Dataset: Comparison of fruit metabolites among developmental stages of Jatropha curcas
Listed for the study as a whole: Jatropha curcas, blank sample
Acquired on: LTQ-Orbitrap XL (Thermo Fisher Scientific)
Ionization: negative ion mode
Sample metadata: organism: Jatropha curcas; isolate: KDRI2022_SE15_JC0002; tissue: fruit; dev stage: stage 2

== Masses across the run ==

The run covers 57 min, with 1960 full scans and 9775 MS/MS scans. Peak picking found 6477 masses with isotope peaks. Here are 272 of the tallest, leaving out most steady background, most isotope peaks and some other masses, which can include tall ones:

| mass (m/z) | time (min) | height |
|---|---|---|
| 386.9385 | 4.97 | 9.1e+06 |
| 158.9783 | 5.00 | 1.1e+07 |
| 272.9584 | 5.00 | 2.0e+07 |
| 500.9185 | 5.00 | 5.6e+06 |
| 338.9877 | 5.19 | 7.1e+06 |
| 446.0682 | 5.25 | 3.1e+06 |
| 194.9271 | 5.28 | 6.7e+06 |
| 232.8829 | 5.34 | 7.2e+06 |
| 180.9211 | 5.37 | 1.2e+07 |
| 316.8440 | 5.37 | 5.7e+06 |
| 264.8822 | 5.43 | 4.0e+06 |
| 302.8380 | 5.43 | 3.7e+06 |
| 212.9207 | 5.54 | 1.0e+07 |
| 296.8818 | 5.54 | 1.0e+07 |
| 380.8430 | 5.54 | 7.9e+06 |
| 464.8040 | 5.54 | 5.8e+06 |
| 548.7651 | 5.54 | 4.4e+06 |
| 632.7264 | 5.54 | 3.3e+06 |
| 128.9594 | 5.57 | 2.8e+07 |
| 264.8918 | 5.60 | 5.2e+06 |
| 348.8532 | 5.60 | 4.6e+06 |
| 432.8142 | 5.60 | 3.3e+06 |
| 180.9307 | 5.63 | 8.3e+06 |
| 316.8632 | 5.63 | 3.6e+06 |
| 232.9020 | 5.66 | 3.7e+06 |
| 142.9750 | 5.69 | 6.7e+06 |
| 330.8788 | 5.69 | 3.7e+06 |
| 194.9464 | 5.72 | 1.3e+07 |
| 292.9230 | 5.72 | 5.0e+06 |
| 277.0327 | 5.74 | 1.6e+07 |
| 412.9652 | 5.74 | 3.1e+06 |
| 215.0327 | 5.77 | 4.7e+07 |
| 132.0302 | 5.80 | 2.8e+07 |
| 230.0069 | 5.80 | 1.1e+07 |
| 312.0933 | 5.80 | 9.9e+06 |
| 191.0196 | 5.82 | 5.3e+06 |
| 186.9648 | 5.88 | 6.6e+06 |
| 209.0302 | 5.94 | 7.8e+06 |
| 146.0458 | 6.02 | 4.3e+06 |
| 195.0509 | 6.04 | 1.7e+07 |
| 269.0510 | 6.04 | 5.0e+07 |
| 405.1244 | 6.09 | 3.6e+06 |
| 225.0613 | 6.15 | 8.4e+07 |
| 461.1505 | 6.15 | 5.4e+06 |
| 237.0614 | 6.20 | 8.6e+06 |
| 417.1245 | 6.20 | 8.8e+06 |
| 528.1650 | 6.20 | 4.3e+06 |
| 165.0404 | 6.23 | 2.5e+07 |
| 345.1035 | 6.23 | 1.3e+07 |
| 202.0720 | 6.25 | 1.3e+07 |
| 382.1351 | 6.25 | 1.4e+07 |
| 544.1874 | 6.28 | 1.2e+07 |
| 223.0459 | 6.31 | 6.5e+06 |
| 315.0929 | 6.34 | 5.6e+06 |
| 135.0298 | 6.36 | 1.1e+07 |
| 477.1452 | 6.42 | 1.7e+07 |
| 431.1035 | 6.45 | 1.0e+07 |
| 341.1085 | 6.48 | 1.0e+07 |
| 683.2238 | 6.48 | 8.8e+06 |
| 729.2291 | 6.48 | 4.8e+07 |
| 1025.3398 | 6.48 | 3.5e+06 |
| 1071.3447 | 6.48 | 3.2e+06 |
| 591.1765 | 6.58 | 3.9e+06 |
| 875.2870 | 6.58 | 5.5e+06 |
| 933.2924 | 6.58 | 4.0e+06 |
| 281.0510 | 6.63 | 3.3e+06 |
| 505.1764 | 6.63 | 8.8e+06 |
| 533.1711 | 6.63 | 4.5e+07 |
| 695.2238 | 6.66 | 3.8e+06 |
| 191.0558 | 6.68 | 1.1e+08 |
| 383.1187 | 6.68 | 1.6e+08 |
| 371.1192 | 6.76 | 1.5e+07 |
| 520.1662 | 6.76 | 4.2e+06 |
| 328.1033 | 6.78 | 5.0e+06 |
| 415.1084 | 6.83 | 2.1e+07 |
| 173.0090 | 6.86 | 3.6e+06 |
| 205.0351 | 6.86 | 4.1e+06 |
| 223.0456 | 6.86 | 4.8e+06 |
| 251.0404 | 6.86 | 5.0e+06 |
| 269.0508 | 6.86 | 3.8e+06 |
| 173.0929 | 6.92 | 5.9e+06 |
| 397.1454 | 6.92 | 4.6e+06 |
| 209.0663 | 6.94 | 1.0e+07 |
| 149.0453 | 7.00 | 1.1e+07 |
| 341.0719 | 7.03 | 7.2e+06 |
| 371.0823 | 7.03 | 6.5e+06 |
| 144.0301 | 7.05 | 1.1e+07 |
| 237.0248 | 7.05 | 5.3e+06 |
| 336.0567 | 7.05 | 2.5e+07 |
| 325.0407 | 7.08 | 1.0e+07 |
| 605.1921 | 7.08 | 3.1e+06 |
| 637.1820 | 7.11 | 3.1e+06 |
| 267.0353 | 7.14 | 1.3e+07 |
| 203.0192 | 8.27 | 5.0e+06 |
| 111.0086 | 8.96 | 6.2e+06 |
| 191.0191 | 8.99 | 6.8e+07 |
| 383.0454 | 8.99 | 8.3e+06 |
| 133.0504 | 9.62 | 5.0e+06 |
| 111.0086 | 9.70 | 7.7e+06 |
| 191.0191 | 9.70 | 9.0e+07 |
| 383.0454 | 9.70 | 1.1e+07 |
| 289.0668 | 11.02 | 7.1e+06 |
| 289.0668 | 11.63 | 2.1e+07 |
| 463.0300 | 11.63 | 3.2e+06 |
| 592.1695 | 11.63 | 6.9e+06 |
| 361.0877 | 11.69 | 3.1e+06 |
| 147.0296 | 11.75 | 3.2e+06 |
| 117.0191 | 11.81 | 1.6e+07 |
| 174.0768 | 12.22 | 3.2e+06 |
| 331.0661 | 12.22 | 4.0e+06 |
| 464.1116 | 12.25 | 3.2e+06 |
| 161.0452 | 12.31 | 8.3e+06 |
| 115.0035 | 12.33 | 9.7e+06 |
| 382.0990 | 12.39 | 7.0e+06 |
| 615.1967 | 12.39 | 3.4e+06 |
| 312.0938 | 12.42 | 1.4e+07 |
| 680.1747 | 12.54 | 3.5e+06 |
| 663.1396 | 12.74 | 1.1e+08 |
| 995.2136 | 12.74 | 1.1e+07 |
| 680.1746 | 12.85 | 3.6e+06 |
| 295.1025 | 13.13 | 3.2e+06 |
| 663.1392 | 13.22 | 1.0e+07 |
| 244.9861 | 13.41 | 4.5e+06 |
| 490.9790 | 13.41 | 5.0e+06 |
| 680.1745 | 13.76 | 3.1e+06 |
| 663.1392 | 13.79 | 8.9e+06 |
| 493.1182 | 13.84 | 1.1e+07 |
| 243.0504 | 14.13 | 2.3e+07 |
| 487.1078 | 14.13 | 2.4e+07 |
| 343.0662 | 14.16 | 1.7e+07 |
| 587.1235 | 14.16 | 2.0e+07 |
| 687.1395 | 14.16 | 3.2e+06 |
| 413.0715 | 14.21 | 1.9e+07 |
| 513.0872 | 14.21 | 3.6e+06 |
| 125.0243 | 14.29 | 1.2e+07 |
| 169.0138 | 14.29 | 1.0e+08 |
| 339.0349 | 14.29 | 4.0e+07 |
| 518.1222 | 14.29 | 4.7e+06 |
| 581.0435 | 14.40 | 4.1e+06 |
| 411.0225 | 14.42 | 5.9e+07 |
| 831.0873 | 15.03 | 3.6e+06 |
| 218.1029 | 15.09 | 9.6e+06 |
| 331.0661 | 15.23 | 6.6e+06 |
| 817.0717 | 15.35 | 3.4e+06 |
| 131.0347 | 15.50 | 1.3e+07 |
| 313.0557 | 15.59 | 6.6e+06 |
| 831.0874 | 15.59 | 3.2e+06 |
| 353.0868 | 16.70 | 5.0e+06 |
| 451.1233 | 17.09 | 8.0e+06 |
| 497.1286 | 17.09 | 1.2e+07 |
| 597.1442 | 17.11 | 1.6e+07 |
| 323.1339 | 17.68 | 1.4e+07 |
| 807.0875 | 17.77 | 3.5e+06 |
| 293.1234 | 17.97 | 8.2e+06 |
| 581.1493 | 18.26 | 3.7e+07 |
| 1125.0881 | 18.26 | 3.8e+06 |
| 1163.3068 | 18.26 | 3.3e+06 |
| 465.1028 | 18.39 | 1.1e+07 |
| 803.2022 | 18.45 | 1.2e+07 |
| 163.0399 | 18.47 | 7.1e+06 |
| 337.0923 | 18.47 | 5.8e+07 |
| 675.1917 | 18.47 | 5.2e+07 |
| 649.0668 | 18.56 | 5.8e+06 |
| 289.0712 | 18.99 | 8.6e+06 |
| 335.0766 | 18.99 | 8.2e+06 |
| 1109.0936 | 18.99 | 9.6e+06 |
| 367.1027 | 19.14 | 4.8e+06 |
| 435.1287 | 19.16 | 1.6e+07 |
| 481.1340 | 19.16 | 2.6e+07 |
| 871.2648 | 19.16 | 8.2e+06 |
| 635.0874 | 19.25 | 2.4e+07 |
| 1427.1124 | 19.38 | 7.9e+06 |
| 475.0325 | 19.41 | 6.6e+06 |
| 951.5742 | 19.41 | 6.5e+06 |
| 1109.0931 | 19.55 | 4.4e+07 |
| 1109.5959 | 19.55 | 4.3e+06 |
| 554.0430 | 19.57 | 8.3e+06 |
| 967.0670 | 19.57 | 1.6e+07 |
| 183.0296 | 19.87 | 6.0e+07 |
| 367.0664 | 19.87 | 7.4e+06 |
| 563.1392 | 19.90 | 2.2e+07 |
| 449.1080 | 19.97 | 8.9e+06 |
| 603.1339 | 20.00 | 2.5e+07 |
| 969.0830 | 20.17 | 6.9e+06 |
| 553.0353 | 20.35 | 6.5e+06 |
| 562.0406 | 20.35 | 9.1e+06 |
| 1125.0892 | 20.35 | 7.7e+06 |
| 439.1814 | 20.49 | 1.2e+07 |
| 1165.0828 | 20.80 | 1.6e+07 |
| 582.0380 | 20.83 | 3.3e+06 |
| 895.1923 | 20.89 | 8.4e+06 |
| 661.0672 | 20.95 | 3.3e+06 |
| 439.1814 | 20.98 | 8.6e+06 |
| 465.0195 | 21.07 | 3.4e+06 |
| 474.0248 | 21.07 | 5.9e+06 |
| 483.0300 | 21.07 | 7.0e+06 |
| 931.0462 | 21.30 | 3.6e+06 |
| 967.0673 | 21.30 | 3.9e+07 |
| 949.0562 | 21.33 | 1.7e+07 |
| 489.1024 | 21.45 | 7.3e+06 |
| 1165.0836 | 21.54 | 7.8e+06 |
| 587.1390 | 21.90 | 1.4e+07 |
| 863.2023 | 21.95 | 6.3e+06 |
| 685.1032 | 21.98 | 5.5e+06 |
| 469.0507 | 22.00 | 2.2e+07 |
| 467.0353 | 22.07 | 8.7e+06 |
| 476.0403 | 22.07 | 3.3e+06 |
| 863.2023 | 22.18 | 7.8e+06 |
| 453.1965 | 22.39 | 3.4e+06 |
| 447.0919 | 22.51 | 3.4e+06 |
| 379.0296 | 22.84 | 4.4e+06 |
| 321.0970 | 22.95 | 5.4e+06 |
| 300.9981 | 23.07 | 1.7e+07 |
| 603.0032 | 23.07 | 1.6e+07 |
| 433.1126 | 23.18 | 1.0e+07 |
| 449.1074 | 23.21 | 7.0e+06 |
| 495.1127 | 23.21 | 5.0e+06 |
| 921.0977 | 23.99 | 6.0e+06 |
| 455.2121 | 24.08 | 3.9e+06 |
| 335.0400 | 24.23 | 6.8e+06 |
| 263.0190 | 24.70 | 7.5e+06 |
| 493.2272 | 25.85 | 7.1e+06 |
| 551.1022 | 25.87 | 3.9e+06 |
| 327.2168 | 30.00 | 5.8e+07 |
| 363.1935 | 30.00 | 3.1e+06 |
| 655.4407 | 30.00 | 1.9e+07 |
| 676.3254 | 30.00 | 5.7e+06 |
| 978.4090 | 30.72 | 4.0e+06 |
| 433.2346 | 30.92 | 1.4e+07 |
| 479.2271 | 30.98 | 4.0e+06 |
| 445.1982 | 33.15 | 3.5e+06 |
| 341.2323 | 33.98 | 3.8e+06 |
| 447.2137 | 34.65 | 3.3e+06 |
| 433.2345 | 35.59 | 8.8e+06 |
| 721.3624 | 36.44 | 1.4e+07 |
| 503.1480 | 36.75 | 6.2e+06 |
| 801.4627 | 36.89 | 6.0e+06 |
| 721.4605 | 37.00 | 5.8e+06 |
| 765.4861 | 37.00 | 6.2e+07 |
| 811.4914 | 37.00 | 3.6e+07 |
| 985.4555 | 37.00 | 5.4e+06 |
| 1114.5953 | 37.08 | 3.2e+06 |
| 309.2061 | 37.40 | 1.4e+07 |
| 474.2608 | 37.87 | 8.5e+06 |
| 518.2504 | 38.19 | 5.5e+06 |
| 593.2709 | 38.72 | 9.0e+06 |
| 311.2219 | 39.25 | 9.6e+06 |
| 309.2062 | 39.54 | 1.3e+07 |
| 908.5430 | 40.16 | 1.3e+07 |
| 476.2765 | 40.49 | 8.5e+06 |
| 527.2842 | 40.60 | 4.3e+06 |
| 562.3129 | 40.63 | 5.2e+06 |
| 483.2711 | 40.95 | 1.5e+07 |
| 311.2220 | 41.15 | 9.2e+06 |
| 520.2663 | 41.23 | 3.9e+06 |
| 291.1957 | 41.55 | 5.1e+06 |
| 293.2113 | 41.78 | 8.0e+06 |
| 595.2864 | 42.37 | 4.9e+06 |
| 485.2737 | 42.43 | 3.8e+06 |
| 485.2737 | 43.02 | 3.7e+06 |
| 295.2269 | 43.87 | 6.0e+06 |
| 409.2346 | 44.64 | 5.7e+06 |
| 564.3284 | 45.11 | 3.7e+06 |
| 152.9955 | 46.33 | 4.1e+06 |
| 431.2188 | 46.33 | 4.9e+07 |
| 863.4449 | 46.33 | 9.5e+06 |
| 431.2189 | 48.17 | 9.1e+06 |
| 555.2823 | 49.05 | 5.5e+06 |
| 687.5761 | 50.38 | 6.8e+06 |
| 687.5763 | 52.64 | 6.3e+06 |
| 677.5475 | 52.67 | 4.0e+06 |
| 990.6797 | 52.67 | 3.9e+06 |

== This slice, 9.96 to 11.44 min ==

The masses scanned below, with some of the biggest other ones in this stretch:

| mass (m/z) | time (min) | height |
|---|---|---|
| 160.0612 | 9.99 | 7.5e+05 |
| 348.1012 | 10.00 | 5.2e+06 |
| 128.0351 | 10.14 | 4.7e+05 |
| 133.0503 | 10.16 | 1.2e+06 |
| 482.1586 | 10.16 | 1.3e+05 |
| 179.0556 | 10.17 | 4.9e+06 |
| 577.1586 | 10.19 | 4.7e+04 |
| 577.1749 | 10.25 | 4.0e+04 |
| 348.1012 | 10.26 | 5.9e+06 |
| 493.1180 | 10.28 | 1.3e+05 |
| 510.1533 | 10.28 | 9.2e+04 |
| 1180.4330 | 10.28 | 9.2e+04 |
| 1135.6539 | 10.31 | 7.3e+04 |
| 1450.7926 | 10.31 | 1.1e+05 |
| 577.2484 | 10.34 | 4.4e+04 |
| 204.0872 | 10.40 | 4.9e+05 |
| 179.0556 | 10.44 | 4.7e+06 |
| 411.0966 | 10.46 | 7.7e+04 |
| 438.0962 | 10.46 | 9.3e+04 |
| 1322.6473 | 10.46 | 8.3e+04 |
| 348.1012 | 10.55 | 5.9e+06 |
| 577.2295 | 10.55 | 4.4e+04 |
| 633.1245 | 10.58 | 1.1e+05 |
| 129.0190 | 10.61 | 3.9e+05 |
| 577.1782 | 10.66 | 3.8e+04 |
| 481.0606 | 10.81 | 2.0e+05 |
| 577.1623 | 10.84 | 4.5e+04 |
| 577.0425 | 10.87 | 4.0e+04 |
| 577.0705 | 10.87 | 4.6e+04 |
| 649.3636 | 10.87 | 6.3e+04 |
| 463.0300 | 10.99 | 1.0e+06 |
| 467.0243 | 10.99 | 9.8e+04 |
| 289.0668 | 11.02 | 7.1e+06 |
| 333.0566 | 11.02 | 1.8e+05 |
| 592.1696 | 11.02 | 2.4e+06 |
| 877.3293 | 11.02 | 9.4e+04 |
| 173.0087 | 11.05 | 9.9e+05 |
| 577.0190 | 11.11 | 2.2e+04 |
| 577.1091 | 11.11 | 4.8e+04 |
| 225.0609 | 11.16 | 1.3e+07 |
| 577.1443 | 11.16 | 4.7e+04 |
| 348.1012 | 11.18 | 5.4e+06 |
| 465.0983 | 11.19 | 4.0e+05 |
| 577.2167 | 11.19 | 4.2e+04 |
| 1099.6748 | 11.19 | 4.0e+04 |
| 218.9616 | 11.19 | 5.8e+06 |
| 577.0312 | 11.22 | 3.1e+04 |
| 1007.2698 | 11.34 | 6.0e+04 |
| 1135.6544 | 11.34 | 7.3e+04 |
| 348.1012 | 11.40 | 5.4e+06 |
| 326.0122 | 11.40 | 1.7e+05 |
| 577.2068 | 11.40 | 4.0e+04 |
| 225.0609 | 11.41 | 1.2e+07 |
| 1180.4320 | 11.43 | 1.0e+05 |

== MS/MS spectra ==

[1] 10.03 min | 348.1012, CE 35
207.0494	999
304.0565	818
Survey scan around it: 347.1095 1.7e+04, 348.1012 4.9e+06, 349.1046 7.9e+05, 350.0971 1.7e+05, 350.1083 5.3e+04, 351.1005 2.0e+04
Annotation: Tentatively Ampicillin, CC1(C)SC2C(NC(=O)C(N)c3ccccc3)C(=O)N2C1C(=O)O or a related isomer (C16H19N3O4S, [M-H]-). This scan alone may not settle the call.
Fragment ions: 207.0494 C11H11O2S-

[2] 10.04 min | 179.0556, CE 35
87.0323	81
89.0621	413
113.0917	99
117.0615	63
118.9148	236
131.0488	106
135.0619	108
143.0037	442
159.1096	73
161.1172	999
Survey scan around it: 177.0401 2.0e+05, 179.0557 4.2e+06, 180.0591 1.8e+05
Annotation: Best ion formula, uncertain: C6H11O6-. This ion alone may not settle the call. Some main peaks are unassigned, so the spectrum may be mixed.

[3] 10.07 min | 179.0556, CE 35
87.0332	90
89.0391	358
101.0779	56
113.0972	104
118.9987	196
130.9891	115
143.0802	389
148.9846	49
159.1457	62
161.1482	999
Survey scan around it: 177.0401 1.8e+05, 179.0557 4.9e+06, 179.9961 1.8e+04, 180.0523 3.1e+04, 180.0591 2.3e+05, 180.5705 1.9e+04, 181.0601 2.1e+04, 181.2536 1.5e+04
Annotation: Best ion formula, uncertain: C6H11O6-. This scan alone may not settle the call. Some main peaks are unassigned, so the spectrum may be mixed.

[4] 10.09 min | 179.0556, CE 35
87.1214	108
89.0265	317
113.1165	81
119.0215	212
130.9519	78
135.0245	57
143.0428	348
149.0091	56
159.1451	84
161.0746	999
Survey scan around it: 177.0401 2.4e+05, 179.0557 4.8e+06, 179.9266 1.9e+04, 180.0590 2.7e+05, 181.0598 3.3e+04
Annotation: Best ion formula, uncertain: C6H11O6-. This scan alone may not settle the call. Some main peaks are unassigned, so the spectrum may be mixed.

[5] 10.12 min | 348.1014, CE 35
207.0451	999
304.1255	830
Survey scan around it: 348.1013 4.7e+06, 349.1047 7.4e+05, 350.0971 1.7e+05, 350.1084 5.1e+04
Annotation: Tentatively Ampicillin, CC1(C)SC2C(NC(=O)C(N)c3ccccc3)C(=O)N2C1C(=O)O or a related isomer (C16H19N3O4S, [M-H]-). This scan alone may not settle the call.

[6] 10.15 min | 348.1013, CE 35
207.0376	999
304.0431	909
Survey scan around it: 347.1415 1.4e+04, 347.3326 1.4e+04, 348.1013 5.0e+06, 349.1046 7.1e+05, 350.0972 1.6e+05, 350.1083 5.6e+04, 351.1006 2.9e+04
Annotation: Tentatively Ampicillin, CC1(C)SC2C(NC(=O)C(N)c3ccccc3)C(=O)N2C1C(=O)O or a related isomer (C16H19N3O4S, [M-H]-). This scan alone may not settle the call.

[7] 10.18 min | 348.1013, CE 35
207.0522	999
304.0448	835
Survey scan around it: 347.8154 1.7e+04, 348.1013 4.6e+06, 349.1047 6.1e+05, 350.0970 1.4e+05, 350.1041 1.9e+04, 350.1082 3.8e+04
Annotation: Tentatively Ampicillin, CC1(C)SC2C(NC(=O)C(N)c3ccccc3)C(=O)N2C1C(=O)O or a related isomer (C16H19N3O4S, [M-H]-). This scan alone may not settle the call.

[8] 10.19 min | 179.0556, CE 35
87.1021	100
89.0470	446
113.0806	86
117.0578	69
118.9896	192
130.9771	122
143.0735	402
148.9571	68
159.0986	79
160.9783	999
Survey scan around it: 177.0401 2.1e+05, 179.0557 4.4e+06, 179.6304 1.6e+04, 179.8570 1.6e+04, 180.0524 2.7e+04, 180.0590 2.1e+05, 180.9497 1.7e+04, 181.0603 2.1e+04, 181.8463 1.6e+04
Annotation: Best ion formula, uncertain: C6H11O6-. This scan alone may not settle the call. Some main peaks are unassigned, so the spectrum may be mixed.

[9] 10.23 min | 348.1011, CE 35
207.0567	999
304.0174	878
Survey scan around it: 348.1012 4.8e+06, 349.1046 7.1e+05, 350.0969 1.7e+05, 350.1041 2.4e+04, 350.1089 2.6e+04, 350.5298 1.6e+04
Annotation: [M-H]- of C16H19N3O4S; probably Ampicillin, CC1(C)SC2C(NC(=O)C(N)c3ccccc3)C(=O)N2C1C(=O)O or a near isomer.
Fragment ions: 207.0567 C13H7N2O-
Candidates for C16H19N3O4S [M-H]-, with the chance of each: 0.28 Ampicillin, CC1(C)SC2C(NC(=O)C(N)c3ccccc3)C(=O)N2C1C(=O)O; 0.05 Penicillin T, CC1(C)SC2C(NC(=O)Cc3ccc(N)cc3)C(=O)N2C1C(=O)O; 0.67 not listed

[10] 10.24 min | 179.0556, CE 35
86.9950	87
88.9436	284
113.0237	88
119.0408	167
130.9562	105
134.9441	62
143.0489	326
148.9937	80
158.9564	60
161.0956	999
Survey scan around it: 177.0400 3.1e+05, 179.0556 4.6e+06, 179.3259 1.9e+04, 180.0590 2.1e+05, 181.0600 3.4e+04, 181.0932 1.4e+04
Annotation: Best ion formula, uncertain: C6H11O6-. This scan alone may not settle the call. Some main peaks are unassigned, so the spectrum may be mixed.

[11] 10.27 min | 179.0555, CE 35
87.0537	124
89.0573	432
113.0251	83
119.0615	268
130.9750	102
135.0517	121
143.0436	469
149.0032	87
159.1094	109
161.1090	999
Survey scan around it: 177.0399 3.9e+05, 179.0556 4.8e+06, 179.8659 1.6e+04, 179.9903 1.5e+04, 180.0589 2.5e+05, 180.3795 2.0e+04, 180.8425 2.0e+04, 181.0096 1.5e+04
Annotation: Best ion formula, uncertain: C6H11O6-. This scan alone may not settle the call. Some main peaks are unassigned, so the spectrum may be mixed.

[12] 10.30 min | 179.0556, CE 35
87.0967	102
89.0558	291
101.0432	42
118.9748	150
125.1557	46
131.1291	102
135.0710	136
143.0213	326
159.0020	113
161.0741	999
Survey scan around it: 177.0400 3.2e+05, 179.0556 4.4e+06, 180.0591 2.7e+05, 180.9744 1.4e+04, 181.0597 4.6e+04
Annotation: Best ion formula, uncertain: C6H11O6-. This scan alone may not settle the call. Some main peaks are unassigned, so the spectrum may be mixed.

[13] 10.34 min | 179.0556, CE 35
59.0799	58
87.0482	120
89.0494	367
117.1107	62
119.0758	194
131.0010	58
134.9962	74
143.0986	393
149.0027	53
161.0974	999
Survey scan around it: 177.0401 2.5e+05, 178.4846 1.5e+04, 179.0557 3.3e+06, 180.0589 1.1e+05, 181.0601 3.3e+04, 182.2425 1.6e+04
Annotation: Best ion formula, uncertain: C6H11O6-. This scan alone may not settle the call. Some main peaks are unassigned, so the spectrum may be mixed.

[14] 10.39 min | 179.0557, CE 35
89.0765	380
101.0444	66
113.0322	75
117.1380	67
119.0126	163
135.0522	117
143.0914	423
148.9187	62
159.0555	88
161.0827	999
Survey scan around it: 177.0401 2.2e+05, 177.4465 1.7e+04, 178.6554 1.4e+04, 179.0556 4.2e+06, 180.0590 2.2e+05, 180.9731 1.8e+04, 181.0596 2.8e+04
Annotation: Best ion formula, uncertain: C6H11O6-. This scan alone may not settle the call. Some main peaks are unassigned, so the spectrum may be mixed.

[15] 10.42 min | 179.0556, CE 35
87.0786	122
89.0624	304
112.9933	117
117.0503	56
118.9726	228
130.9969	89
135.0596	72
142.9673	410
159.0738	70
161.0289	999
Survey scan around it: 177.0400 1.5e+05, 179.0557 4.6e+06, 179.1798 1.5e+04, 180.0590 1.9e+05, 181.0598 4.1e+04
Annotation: Best ion formula, uncertain: C6H11O6-. This scan alone may not settle the call. Some main peaks are unassigned, so the spectrum may be mixed.

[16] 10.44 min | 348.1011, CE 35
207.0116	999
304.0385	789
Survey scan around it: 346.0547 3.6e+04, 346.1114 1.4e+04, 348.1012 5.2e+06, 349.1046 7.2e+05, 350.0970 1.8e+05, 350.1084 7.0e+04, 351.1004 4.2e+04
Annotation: Tentatively Ampicillin, CC1(C)SC2C(NC(=O)C(N)c3ccccc3)C(=O)N2C1C(=O)O or a related isomer (C16H19N3O4S, [M-H]-). This scan alone may not settle the call.
Fragment ions: 207.0116 C10H7O3S-; 304.0385 C13H10N3O4S- loss of C3H8

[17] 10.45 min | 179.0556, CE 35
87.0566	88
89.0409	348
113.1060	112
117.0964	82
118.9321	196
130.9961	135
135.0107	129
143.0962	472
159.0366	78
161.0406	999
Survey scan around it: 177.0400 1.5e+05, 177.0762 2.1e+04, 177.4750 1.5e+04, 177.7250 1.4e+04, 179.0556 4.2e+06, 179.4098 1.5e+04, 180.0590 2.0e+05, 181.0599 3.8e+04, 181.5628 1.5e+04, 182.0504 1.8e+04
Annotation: Best ion formula, uncertain: C6H11O6-. This scan alone may not settle the call. Some main peaks are unassigned, so the spectrum may be mixed.

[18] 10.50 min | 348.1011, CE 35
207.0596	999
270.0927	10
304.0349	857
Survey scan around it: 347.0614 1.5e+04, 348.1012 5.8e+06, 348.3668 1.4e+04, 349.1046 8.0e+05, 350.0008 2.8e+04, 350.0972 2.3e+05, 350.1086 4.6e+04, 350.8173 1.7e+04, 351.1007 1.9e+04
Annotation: Tentatively Ampicillin, CC1(C)SC2C(NC(=O)C(N)c3ccccc3)C(=O)N2C1C(=O)O or a related isomer (C16H19N3O4S, [M-H]-).
Fragment ions: 207.0596 C10H11N2OS-
Candidates for C16H19N3O4S [M-H]-, with the chance of each: 0.32 Ampicillin, CC1(C)SC2C(NC(=O)C(N)c3ccccc3)C(=O)N2C1C(=O)O; 0.05 Penicillin T, CC1(C)SC2C(NC(=O)Cc3ccc(N)cc3)C(=O)N2C1C(=O)O; 0.63 not listed

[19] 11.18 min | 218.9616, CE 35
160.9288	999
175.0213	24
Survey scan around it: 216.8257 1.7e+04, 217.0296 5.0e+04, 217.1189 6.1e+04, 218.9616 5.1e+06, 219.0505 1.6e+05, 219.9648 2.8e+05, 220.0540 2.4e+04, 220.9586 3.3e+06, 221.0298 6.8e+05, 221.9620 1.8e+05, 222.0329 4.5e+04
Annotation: The ion is C8H5Cl2O3-. This scan alone may not settle the call. Some main peaks are unassigned, so the spectrum may be mixed.

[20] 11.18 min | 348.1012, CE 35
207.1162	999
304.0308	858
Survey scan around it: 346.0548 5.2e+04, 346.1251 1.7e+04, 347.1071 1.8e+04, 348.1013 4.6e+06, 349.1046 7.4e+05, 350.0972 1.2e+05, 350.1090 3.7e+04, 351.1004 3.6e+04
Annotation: Best ion formula, uncertain: C16H18N3O4S-. This scan alone may not settle the call. Some main peaks are unassigned, so the spectrum may be mixed.

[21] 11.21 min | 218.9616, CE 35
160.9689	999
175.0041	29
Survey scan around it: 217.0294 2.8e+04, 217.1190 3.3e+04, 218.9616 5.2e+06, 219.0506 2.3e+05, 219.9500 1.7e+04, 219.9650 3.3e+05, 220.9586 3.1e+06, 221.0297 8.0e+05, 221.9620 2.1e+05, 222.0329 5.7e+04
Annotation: The ion is C8H5Cl2O3-. This scan alone may not settle the call. Some main peaks are unassigned, so the spectrum may be mixed.

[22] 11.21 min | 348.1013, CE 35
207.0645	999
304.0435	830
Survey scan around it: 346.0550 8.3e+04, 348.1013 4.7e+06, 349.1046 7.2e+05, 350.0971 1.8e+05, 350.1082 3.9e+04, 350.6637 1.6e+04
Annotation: Tentatively Ampicillin, CC1(C)SC2C(NC(=O)C(N)c3ccccc3)C(=O)N2C1C(=O)O or a related isomer (C16H19N3O4S, [M-H]-). This scan alone may not settle the call.

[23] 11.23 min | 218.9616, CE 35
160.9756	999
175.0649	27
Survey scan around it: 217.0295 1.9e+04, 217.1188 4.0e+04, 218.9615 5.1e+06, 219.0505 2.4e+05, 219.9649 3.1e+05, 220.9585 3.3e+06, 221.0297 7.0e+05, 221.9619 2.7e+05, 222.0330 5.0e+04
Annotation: Best ion formula, uncertain: C8H5Cl2O3-. This scan alone may not settle the call. Some main peaks are unassigned, so the spectrum may be mixed.

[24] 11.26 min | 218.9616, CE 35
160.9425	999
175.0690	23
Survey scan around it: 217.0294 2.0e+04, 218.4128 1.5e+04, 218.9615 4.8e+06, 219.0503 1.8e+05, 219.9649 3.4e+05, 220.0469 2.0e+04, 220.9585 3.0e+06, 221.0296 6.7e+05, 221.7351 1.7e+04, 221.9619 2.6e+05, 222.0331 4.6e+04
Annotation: The ion is C8H5Cl2O3-. This scan alone may not settle the call. Some main peaks are unassigned, so the spectrum may be mixed.

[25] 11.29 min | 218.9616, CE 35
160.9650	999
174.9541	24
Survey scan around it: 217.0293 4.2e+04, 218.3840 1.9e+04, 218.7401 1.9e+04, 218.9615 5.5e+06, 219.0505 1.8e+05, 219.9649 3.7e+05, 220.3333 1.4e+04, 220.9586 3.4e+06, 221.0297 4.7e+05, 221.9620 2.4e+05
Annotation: The ion is C8H5Cl2O3-. This scan alone may not settle the call. Some main peaks are unassigned, so the spectrum may be mixed.

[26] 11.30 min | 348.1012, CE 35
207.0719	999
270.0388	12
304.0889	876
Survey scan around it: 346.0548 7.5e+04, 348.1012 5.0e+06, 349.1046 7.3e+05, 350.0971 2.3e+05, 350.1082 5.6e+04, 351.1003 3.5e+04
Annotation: Tentatively Ampicillin, CC1(C)SC2C(NC(=O)C(N)c3ccccc3)C(=O)N2C1C(=O)O or a related isomer (C16H19N3O4S, [M-H]-). This scan alone may not settle the call.

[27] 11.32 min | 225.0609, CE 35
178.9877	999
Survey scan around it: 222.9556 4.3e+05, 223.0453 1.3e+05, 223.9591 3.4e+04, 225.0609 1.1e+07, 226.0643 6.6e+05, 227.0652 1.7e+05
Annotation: The ion is C7H13O8-. This scan alone may not settle the call. Some main peaks are unassigned, so the spectrum may be mixed.

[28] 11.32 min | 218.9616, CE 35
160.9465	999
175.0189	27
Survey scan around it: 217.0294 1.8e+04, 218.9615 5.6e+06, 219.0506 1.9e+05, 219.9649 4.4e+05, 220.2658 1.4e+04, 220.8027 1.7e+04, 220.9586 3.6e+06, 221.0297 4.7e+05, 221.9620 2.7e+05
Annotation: Best ion formula, uncertain: C8H5Cl2O3-. Some main peaks are unassigned, so the spectrum may be mixed.

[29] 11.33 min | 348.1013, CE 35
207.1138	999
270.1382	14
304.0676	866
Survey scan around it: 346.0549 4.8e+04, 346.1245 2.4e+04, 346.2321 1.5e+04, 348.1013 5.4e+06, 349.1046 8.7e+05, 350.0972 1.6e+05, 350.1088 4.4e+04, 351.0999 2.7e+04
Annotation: Tentatively Ampicillin, CC1(C)SC2C(NC(=O)C(N)c3ccccc3)C(=O)N2C1C(=O)O or a related isomer (C16H19N3O4S, [M-H]-). This scan alone may not settle the call.
Fragment ions: 207.1138 C11H15N2O2-; 304.0676 C15H14NO4S- loss of CH4N2

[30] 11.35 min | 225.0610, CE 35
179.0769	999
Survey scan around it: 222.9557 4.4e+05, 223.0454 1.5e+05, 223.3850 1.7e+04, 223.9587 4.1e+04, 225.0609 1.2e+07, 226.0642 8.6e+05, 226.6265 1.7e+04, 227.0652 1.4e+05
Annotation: The ion is C7H13O8-. This scan alone may not settle the call. Some main peaks are unassigned, so the spectrum may be mixed.

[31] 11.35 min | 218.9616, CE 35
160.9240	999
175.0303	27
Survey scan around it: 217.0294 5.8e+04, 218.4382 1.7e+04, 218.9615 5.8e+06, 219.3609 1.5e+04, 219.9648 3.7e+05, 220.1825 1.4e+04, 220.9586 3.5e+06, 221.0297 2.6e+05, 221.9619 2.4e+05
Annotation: The ion is C8H5Cl2O3-. This scan alone may not settle the call. Some main peaks are unassigned, so the spectrum may be mixed.

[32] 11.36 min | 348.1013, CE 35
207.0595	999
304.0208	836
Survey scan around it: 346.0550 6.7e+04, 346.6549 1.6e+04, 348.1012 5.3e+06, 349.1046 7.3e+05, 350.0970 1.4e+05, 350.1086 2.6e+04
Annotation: Tentatively Ampicillin, CC1(C)SC2C(NC(=O)C(N)c3ccccc3)C(=O)N2C1C(=O)O or a related isomer (C16H19N3O4S, [M-H]-). This scan alone may not settle the call.
Fragment ions: 207.0595 C10H11N2OS-

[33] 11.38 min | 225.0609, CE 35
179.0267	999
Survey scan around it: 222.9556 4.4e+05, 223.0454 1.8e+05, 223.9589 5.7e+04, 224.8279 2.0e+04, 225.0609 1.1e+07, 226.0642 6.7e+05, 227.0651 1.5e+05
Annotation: The ion is C7H13O8-. This scan alone may not settle the call. Some main peaks are unassigned, so the spectrum may be mixed.

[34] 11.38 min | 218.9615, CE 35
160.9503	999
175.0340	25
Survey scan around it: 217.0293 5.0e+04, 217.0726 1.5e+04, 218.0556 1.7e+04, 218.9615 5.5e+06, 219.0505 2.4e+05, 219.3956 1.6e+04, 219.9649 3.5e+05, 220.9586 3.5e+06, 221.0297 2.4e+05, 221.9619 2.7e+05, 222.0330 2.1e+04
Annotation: Best ion formula, uncertain: C8H5Cl2O3-. Some main peaks are unassigned, so the spectrum may be mixed.

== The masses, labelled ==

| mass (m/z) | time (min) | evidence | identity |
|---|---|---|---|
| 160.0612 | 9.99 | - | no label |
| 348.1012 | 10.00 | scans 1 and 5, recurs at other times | tentatively Ampicillin or an isomer, C16H19N3O4S [M-H]- (perhaps background, or a peak's tail) |
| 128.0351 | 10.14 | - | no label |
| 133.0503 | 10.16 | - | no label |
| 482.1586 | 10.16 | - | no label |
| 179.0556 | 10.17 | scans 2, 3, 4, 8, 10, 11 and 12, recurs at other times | tentatively C6H11O6- (the spectrum may be mixed) (perhaps background, or a peak's tail) |
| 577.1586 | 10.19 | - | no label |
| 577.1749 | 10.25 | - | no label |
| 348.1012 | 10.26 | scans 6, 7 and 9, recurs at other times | likely Ampicillin or an isomer, C16H19N3O4S [M-H]- (perhaps background, or a peak's tail) |
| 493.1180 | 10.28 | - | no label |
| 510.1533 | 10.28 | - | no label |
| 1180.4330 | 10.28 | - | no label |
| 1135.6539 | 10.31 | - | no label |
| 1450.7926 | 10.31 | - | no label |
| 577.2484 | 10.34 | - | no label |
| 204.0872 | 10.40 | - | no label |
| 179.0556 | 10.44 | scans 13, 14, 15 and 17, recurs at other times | tentatively C6H11O6- (the spectrum may be mixed) (perhaps background, or a peak's tail) |
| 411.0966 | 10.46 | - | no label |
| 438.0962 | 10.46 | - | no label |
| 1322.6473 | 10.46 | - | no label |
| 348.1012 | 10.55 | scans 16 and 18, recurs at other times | tentatively Ampicillin or an isomer, C16H19N3O4S [M-H]- (perhaps background, or a peak's tail) |
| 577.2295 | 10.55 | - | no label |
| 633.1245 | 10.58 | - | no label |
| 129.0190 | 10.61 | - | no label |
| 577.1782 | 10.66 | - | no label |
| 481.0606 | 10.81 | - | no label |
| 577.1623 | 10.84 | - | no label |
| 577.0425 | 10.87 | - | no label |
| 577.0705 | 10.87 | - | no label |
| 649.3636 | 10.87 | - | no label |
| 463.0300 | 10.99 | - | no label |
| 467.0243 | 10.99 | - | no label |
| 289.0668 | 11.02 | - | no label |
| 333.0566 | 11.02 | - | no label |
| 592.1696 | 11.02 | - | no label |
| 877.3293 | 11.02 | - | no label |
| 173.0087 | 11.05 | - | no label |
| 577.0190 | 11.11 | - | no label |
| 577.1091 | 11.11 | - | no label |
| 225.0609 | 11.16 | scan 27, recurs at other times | probably C7H13O8- (the spectrum may be mixed) (perhaps background, or a peak's tail) |
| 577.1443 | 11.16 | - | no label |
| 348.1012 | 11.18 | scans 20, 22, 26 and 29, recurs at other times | tentatively Ampicillin or an isomer, C16H19N3O4S [M-H]- (perhaps background, or a peak's tail) |
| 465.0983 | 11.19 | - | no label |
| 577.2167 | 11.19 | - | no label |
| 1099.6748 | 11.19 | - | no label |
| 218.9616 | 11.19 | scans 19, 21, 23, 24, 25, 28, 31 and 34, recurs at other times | probably C8H5Cl2O3- (the spectrum may be mixed) (perhaps background, or a peak's tail) |
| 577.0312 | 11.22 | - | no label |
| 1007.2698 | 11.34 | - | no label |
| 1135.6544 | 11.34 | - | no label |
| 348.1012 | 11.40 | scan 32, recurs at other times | tentatively Ampicillin or an isomer, C16H19N3O4S [M-H]- (perhaps background, or a peak's tail) |
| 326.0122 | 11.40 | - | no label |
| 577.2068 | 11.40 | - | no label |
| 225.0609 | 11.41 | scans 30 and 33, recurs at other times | probably C7H13O8- (the spectrum may be mixed) (perhaps background, or a peak's tail) |
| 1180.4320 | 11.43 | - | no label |